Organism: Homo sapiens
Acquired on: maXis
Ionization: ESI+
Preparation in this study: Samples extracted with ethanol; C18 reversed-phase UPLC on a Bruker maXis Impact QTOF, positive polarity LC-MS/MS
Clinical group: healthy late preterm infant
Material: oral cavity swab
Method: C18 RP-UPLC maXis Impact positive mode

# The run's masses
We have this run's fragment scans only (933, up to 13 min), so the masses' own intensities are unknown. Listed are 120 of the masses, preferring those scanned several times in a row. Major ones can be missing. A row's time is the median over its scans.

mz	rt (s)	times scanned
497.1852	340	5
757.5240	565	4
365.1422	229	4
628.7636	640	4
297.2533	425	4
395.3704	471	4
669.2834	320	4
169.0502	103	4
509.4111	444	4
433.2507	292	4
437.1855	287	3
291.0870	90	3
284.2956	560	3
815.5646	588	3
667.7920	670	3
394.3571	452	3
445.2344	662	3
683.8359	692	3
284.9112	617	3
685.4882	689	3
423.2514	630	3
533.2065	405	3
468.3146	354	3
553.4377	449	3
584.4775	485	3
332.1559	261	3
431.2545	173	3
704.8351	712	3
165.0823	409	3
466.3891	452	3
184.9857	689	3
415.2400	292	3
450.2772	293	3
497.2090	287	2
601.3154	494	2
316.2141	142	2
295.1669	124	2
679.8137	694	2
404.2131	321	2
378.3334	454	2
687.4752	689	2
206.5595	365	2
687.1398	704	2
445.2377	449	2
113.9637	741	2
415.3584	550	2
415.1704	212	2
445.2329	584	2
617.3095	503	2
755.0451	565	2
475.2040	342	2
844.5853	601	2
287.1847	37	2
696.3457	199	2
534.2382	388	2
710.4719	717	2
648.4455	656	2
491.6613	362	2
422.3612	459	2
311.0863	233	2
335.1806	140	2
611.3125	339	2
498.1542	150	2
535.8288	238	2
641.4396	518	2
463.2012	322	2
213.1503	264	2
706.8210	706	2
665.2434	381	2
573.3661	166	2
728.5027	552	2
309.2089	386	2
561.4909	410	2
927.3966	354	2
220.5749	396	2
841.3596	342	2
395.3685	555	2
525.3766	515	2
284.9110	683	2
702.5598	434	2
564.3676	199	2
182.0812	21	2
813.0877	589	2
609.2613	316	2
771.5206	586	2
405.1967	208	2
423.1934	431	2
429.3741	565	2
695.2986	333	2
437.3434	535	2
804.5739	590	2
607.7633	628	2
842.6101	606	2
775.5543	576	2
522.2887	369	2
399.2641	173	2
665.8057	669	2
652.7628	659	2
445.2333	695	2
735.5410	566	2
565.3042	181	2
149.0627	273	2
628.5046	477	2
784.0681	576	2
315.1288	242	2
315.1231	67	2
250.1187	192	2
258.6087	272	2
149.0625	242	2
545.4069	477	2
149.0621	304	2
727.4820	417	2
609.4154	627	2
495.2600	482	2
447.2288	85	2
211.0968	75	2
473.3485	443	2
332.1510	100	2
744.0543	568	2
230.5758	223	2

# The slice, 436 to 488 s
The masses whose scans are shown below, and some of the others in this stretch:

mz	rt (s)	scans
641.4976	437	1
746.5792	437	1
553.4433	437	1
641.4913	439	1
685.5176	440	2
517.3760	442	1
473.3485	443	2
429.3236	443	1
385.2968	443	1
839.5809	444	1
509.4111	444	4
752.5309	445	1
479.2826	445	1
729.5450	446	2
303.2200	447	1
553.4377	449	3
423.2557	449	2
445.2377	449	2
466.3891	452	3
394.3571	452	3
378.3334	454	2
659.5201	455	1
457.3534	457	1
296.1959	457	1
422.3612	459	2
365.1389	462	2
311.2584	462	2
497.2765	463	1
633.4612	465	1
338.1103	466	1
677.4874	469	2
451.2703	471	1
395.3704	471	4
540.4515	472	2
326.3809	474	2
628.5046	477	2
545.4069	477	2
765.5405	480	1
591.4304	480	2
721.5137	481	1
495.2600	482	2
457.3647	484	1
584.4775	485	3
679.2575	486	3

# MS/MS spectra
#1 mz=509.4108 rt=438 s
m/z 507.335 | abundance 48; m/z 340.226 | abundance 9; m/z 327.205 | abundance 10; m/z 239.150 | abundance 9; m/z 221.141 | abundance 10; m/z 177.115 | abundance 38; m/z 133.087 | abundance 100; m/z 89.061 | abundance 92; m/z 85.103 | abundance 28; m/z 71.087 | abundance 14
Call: Tentative composition C27H57O8+.
Fragment ions: m/z 327.205 C14H31O8+ | m/z 239.150 C10H23O6+ | m/z 85.103 C6H13+ | m/z 71.087 C5H11+
Structure candidates for C27H56O8 [M+H]+, most likely first: 21% CCCCCCCCCCCCCOCCOCCOCCOCCOCCOCCOCCO | 4% CC(C)CCCCCCCCCCOCCOCCOCCOCCOCCOCCOCCO | 75% something else

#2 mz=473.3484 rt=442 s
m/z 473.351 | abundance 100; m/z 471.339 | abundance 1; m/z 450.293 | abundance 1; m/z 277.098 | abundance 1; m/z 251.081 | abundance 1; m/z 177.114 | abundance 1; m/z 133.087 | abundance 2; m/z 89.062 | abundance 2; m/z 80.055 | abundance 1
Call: Tentative composition C24H50NaO7+. This scan alone may not settle the call.

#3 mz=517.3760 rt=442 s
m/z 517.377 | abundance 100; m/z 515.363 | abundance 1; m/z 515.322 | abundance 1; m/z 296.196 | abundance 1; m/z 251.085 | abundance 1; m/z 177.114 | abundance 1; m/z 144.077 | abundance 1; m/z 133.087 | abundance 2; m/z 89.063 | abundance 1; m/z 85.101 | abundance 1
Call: C26H54NaO8+; most likely C26H54O8 as [M+Na]+. No structure assigned. Likely class: Organooxygen compounds. Another ion of the same compound would help confirm this.
Fragment ions: m/z 517.377 precursor | m/z 177.114 C8H17O4+ | m/z 133.087 C6H13O3+ | m/z 85.101 C6H13+

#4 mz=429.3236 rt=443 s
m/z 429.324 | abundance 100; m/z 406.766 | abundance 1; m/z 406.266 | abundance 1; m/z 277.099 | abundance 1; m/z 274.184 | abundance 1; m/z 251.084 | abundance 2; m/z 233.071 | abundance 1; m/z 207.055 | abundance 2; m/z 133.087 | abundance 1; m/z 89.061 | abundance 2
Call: Fragments with one fitting formula: 89.061 C4H9O2+. No formula scored well. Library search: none.

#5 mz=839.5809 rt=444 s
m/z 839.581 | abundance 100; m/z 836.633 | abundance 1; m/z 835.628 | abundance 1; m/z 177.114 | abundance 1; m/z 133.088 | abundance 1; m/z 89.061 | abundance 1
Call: Tentative composition C41H84NaO15+. This scan alone may not settle the call.
Fragment ions: m/z 839.581 precursor | m/z 177.114 C8H17O4+ | m/z 133.088 C6H13O3+ | m/z 89.061 C4H9O2+
Structure candidates for C41H84O15 [M+Na]+, most likely first: 29% CCCCCCCCCCCCCOCCOCCOCCOCCOCCOCCOCCOCCOCCOCCOCCOCCOCCOCCO | 3% CC(C)CCCCCCCCCCOCCOCCOCCOCCOCCOCCOCCOCCOCCOCCOCCOCCOCCOCCO | 68% something else

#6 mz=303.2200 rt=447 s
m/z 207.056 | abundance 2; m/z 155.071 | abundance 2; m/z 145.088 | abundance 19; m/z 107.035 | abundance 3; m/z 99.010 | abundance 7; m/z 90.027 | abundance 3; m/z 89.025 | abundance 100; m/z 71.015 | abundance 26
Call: C16H31O5+; most likely C16H30O5 as [M+H]+. No structure assigned. This scan alone may not settle the call.
Fragment ions: m/z 145.088 C7H13O3+ | m/z 99.010 C4H3O3+ | m/z 89.025 C3H5O3+ | m/z 71.015 C3H3O2+
Structure candidates for C16H30O5 [M+H]+, most likely first: 47% dibutyl 2-butoxybutanedioate, CCCCOC(=O)CC(OCCCC)C(=O)OCCCC | 8% bis(2-methylpropyl) 2-(2-methylpropoxy)butanedioate, CC(C)COC(=O)CC(OCC(C)C)C(=O)OCC(C)C | 45% something else

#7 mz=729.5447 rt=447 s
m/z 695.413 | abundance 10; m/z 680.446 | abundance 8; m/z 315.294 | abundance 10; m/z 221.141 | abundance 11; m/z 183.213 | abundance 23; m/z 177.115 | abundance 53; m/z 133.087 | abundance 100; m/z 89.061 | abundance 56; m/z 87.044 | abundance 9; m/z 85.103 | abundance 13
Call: Tentative composition C37H77O13+. Another ion of the same compound would help confirm this.
Fragment ions: m/z 315.294 C19H39O3+ | m/z 221.141 C10H21O5+ | m/z 183.213 C13H27+ | m/z 177.115 C8H17O4+ | m/z 133.087 C6H13O3+ | m/z 89.061 C4H9O2+ | m/z 87.044 C4H7O2+ | m/z 85.103 C6H13+

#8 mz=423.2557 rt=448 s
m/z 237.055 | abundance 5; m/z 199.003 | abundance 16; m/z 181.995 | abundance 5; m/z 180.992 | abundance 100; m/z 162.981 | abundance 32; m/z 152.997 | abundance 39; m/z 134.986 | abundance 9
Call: [M+H]+ of C20H39O7P; best candidate, uncertain: dibutyl 2-dibutoxyphosphorylbutanedioate, CCCCOC(=O)CC(C(=O)OCCCC)P(=O)(OCCCC)OCCCC. This scan alone may not settle the call.
Fragment ions: m/z 237.055 C8H14O6P+ | m/z 180.992 C4H6O6P+ | m/z 162.981 C4H4O5P+ | m/z 152.997 C3H6O5P+ | m/z 134.986 C3H4O4P+
Structure candidates for C20H39O7P [M+H]+, most likely first: 50% dibutyl 2-dibutoxyphosphorylbutanedioate, CCCCOC(=O)CC(C(=O)OCCCC)P(=O)(OCCCC)OCCCC | 50% something else

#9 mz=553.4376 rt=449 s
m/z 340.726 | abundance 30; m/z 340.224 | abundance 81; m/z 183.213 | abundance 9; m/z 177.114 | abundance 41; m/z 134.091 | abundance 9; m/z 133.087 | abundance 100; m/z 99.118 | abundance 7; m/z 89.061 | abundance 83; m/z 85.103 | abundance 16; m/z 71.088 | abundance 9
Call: C29H61O9+; most likely C29H60O9 as [M+H]+. No structure assigned. This scan alone may not settle the call.
Fragment ions: m/z 183.213 C13H27+ | m/z 177.114 C8H17O4+ | m/z 133.087 C6H13O3+ | m/z 99.118 C7H15+ | m/z 89.061 C4H9O2+ | m/z 85.103 C6H13+ | m/z 71.088 C5H11+
Structure candidates for C29H60O9 [M+H]+, most likely first: 17% CCCCCCCCCCCCCOCCOCCOCCOCCOCCOCCOCCOCCO | 83% something else

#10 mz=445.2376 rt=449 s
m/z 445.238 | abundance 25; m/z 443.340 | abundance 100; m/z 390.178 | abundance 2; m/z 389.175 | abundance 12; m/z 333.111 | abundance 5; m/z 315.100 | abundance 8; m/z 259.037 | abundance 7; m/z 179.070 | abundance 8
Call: Comes out with scan 8, and the two masses fit one molecule, C20H39O7P, as [M+H]+ there and [M+Na]+ here. So this ion is probably C20H39NaO7P+.

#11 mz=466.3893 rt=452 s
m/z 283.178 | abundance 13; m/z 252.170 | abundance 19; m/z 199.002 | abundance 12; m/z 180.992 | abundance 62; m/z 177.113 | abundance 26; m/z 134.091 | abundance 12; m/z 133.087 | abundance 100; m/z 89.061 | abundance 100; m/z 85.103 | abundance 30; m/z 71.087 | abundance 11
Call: Fragments with one fitting formula: 89.061 C4H9O2+, 85.103 C6H13+, 71.087 C5H11+. No formula scored well. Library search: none.

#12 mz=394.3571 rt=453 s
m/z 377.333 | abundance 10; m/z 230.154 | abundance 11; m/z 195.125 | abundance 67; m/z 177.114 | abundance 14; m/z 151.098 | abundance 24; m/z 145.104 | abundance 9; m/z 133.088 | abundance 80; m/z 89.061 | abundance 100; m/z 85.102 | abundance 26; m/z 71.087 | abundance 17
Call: C21H48NO5+; most likely C21H44O5 as [M+NH4]+. No structure assigned. Likely class: Organooxygen compounds. This scan alone may not settle the call.
Fragment ions: m/z 195.125 C8H19O5+ | m/z 151.098 C6H15O4+ | m/z 85.102 C6H13+ | m/z 71.087 C5H11+
Structure candidates for C21H44O5 [M+NH4]+, most likely first: 12% 2-[2-[2-(2-tridecoxyethoxy)ethoxy]ethoxy]ethanol, CCCCCCCCCCCCCOCCOCCOCCOCCO | 6% 2-[2-[2-(2-tridecan-7-yloxyethoxy)ethoxy]ethoxy]ethanol, CCCCCCC(CCCCCC)OCCOCCOCCOCCO | 4% CCCCCCCCCCCC(C)OCCOCCOCCOCCO (in silico) | 78% something else

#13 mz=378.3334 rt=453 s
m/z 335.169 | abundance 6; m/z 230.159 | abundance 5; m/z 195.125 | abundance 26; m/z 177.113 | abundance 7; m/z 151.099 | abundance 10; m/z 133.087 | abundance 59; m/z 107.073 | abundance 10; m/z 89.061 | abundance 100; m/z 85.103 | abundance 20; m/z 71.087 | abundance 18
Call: Fragments with one fitting formula: 89.061 C4H9O2+, 85.103 C6H13+, 71.087 C5H11+. No formula scored well. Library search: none.

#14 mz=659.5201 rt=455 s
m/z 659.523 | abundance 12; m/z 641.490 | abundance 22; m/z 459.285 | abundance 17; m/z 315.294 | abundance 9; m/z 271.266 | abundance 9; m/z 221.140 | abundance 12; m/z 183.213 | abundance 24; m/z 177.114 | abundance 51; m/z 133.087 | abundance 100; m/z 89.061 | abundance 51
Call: Tentative composition C39H72NaO6+. This spectrum alone may not be enough to confirm it.
Fragment ions: m/z 659.523 precursor | m/z 315.294 C19H39O3+ | m/z 271.266 C17H35O2+ | m/z 183.213 C13H27+

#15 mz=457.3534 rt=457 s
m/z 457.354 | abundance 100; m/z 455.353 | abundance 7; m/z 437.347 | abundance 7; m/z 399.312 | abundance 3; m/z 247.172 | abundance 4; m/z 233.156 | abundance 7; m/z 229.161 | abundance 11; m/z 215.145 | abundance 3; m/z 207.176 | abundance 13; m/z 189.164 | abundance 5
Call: Neutral losses: HF to 437.347. No formula scored well. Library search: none.

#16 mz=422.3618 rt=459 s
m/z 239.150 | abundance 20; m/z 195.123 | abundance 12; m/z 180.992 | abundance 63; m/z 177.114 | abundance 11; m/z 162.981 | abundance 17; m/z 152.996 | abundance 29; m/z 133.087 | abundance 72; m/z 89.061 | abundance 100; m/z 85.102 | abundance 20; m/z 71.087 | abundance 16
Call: Fragments with one fitting formula: 89.061 C4H9O2+, 85.102 C6H13+, 71.087 C5H11+. No formula scored well. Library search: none.

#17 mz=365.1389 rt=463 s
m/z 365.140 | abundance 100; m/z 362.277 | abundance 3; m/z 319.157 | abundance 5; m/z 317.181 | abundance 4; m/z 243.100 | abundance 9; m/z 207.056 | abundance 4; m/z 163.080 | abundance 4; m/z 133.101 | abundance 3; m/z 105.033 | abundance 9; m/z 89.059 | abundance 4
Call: C20H22NaO5+; most likely C20H22O5 as [M+Na]+. No structure assigned. Likely class: Benzene and substituted derivatives. This scan alone may not settle the call.
Structure candidates for C20H22O5 [M+Na]+, most likely first: 23% Di(propylene glycol) dibenzoate, CC(COCC(C)OC(=O)c1ccccc1)OC(=O)c1ccccc1 | 16% 2-(2-benzoyloxypropoxy)propyl benzoate, CC(COC(=O)c1ccccc1)OCC(C)OC(=O)c1ccccc1 | 12% 3-(3-benzoyloxypropoxy)propyl benzoate, O=C(OCCCOCCCOC(=O)c1ccccc1)c1ccccc1 | 5% 2-(1-benzoyloxypropan-2-yloxy)propyl benzoate, CC(COC(=O)c1ccccc1)OC(C)COC(=O)c1ccccc1 | 44% something else

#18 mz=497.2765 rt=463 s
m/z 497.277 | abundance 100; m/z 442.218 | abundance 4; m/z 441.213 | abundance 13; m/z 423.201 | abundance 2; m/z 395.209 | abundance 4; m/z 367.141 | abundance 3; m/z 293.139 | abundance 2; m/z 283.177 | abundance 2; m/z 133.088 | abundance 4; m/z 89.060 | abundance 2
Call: Tentative composition C24H42NaO9+. This scan alone may not settle the call.
Fragment ions: m/z 497.277 precursor | m/z 441.213 C20H34NaO9+ | m/z 423.201 C20H32NaO8+ | m/z 367.141 C16H24NaO8+ | m/z 293.139 C14H22NaO5+ | m/z 283.177 C12H27O7+ | m/z 133.088 C6H13O3+ | m/z 89.060 C4H9O2+

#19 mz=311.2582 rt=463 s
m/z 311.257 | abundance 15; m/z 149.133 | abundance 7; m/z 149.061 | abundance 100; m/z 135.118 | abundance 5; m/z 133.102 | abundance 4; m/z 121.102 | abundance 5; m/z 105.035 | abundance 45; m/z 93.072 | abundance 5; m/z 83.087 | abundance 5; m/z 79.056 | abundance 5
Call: Formula candidates: C19H35O3+ 0.86. Assuming C19H35O3+: fragments: 149.133 C11H17+, 135.118 C10H15+, 133.102 C10H13+, 121.102 C9H13+, 105.035 C7H5O+, 93.072 C7H9+, 83.087 C6H11+, 79.056 C6H7+. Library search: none.

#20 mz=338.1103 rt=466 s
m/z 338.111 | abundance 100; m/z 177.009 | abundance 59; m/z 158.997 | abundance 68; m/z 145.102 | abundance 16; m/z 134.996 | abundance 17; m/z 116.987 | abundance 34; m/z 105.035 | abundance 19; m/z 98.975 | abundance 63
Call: Formula candidates: C11H21N3O7P+ 0.10. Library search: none.

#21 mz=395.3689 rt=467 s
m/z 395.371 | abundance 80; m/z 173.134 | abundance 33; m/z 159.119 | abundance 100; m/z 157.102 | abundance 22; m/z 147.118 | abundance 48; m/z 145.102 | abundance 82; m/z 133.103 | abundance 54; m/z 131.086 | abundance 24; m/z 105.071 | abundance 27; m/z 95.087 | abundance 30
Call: C29H47+; most likely C29H50O2 as [M+H-2H2O]+. No structure assigned. Likely class: Steroids and steroid derivatives.
Fragment ions: m/z 395.371 precursor | m/z 173.134 C13H17+ | m/z 159.119 C12H15+ | m/z 157.102 C12H13+ | m/z 147.118 C11H15+ | m/z 145.102 C11H13+ | m/z 133.103 C10H13+ | m/z 131.086 C10H11+ | m/z 105.071 C8H9+ | m/z 95.087 C7H11+

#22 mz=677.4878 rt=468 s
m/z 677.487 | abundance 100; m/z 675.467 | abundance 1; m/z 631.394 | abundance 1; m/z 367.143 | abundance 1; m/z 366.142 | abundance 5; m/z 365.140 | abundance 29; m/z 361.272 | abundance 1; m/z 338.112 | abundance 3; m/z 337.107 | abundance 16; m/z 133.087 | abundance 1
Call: Tentative composition C34H70NaO11+. Another ion of the same compound would help confirm this.

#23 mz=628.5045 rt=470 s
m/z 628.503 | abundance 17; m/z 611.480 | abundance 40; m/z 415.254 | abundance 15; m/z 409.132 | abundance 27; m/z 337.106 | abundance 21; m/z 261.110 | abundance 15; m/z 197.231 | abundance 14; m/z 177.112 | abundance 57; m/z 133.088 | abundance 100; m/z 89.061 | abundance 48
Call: Tentative composition C32H70NO10+. This scan alone may not settle the call.
Fragment ions: m/z 628.503 precursor | m/z 611.480 C32H67O10+ | m/z 415.254 C18H39O10+ | m/z 177.112 C8H17O4+ | m/z 133.088 C6H13O3+ | m/z 89.061 C4H9O2+
Structure candidates for C32H66O10 [M+NH4]+, most likely first: 26% CCCCCCCCCCCCCCOCCOCCOCCOCCOCCOCCOCCOCCOCCO | 3% CCCCCCCCOCCOCCOCCOCCOCCOCCOCCOCCOCCOCCCCCC | 3% CCCCCCCOCCOCCOCCOCCOCCOCCOCCOCCOCCOCCCCCCC | 68% something else

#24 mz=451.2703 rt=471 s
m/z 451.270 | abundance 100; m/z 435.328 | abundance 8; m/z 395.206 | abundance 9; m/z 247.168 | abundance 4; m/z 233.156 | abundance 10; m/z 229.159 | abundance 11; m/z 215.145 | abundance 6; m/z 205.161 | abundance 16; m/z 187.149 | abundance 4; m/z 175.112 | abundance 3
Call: Neutral losses: C4H8 to 395.206. Formula candidates: C25H39O7+ 0.37. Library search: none.

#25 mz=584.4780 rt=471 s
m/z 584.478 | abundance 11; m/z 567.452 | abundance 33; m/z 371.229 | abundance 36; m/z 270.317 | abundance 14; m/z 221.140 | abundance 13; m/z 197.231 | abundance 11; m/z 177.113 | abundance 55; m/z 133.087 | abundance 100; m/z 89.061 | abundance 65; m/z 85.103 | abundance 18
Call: C30H66NO9+; most likely C30H62O9 as [M+NH4]+. No structure assigned. This scan alone may not settle the call.
Fragment ions: m/z 584.478 precursor | m/z 567.452 C30H63O9+ | m/z 371.229 C16H35O9+ | m/z 270.317 C18H40N+ | m/z 221.140 C10H21O5+ | m/z 177.113 C8H17O4+ | m/z 133.087 C6H13O3+ | m/z 89.061 C4H9O2+ | m/z 85.103 C6H13+
Structure candidates for C30H62O9 [M+NH4]+, most likely first: 42% CCCCCCCCCCCCCCOCCOCCOCCOCCOCCOCCOCCOCCO | 58% something else

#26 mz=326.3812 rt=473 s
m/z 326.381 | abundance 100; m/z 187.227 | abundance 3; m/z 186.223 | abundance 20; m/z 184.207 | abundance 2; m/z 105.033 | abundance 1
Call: Tentatively Didecyl-dimethylammonium, CCCCCCCCCC[N+](C)(C)CCCCCCCCCC or a related isomer (C22H48N, [M]+). Likely class: Organonitrogen compounds. This scan alone may not settle the call.
Fragment ions: m/z 326.381 precursor | m/z 186.223 C12H28N+ | m/z 184.207 C12H26N+

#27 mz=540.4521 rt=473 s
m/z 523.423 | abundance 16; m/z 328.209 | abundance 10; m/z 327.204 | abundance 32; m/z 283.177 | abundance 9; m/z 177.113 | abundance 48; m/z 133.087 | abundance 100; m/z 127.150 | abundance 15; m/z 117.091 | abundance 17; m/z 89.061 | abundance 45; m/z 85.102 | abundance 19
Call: Tentative composition C28H62NO8+. This scan alone may not settle the call.
Fragment ions: m/z 523.423 C28H59O8+ | m/z 327.204 C14H31O8+ | m/z 283.177 C12H27O7+ | m/z 127.150 C9H19+ | m/z 117.091 C6H13O2+ | m/z 85.102 C6H13+
Structure candidates for C28H58O8 [M+NH4]+, most likely first: 35% CCCCCCCCCCCCCCOCCOCCOCCOCCOCCOCCOCCO | 65% something else

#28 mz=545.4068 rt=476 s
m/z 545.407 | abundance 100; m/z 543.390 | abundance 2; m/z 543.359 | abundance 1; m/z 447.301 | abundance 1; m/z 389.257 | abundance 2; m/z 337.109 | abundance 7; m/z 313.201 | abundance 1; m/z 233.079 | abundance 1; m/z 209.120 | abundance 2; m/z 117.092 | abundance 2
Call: Tentative composition C28H58NaO8+. Another ion of the same compound would help confirm this.

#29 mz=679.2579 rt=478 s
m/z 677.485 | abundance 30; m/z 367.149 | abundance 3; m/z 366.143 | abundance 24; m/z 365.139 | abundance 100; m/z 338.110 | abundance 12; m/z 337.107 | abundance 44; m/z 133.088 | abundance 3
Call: Formula candidates: C33H43O15+ 0.24. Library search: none.

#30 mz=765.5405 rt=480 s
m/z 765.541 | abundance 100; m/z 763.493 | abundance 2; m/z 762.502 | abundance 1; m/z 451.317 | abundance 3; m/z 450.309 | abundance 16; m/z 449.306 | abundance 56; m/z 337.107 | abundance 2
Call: Tentative composition C42H79NaO8P+. Another ion of the same compound would help confirm this.
Fragment ions: m/z 765.541 precursor | m/z 451.317 C23H48O6P+

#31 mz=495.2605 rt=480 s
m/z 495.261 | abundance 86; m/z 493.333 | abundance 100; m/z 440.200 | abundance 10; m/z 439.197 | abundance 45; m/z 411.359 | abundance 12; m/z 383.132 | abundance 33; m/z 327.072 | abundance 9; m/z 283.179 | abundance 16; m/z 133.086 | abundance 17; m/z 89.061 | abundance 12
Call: Neutral losses: C4H8 to 439.197. Fragments with one fitting formula: 89.061 C4H9O2+. No formula scored well. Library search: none.

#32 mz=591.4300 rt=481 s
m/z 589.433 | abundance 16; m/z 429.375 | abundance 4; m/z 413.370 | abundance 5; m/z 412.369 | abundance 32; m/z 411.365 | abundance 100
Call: C35H59O7+; most likely C35H58O7 as [M+H]+. No structure assigned. This scan alone may not settle the call.
Fragment ions: m/z 411.365 C29H47O+
Structure candidates for C35H58O7 [M+H]+, most likely first: 38% CCC(CCC(C)C1CCC2C3C(=O)C=C4CC(OC5OC(CO)C(O)C(O)C5O)CCC4(C)C3CCC12C)C(C)C | 62% something else

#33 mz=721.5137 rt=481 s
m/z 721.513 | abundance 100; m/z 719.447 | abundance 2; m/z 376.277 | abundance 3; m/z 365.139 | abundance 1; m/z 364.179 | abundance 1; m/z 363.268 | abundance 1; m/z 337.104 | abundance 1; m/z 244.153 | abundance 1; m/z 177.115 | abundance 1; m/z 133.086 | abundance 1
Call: Tentative composition C36H74NaO12+. Another ion of the same compound would help confirm this.

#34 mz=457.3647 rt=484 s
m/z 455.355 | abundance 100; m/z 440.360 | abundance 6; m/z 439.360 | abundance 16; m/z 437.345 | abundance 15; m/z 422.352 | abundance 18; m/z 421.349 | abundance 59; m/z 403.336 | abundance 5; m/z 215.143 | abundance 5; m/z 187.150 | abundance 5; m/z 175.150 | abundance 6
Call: Tentative composition C30H47O3+. What was isolated is the M+2 isotope of that ion.

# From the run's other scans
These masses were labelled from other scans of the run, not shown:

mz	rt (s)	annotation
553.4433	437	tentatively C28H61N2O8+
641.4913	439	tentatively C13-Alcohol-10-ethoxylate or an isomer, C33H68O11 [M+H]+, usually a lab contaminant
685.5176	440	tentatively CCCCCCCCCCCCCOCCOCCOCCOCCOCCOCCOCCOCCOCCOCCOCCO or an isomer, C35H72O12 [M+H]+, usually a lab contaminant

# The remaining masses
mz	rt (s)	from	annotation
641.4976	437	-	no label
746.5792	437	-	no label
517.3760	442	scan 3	probably C26H54O8 [M+Na]+
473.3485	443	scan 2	tentatively C24H50NaO7+
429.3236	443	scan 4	no label
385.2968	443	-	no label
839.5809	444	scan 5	tentatively C41H84NaO15+
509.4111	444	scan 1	tentatively C27H57O8+
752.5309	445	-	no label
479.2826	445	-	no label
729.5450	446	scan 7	tentatively C37H77O13+
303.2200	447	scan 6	probably C16H30O5 [M+H]+
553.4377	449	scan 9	probably C29H60O9 [M+H]+
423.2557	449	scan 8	tentatively dibutyl 2-dibutoxyphosphorylbutanedioate, C20H39O7P [M+H]+, usually a lab contaminant
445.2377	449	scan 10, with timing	probably [M+Na]+ of the molecule that gives 423.2557 (tentatively dibutyl 2-dibutoxyphosphorylbutanedioate), usually a lab contaminant
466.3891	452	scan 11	no label
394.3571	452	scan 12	probably C21H44O5 [M+NH4]+
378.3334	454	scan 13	no label
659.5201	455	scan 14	tentatively C39H72NaO6+
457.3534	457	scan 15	no label
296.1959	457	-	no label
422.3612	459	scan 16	no label
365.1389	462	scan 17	probably C20H22O5 [M+Na]+
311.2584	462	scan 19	no label
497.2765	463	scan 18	tentatively C24H42NaO9+
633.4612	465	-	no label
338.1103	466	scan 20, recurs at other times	no label (perhaps background, or a peak's tail)
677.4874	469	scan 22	tentatively C34H70NaO11+
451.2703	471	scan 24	no label
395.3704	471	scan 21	probably C29H50O2 [M+H-2H2O]+
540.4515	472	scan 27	tentatively C28H62NO8+
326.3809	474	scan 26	tentatively Didecyl-dimethylammonium or an isomer, C22H48N [M]+, usually a lab contaminant
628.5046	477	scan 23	tentatively C32H70NO10+
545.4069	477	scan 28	tentatively C28H58NaO8+
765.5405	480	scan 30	tentatively C42H79NaO8P+
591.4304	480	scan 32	probably C35H58O7 [M+H]+
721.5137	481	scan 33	tentatively C36H74NaO12+
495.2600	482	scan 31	no label
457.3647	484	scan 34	perhaps an isotope peak of C30H47O3+
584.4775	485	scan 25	probably C30H62O9 [M+NH4]+
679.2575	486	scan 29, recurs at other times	no label (perhaps background, or a peak's tail)

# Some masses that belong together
- At 449 s, 2 masses probably come from one molecule, tentatively dibutyl 2-dibutoxyphosphorylbutanedioate (C20H39O7P), usually a lab contaminant: 423.2557 [M+H]+ and 445.2377 [M+Na]+.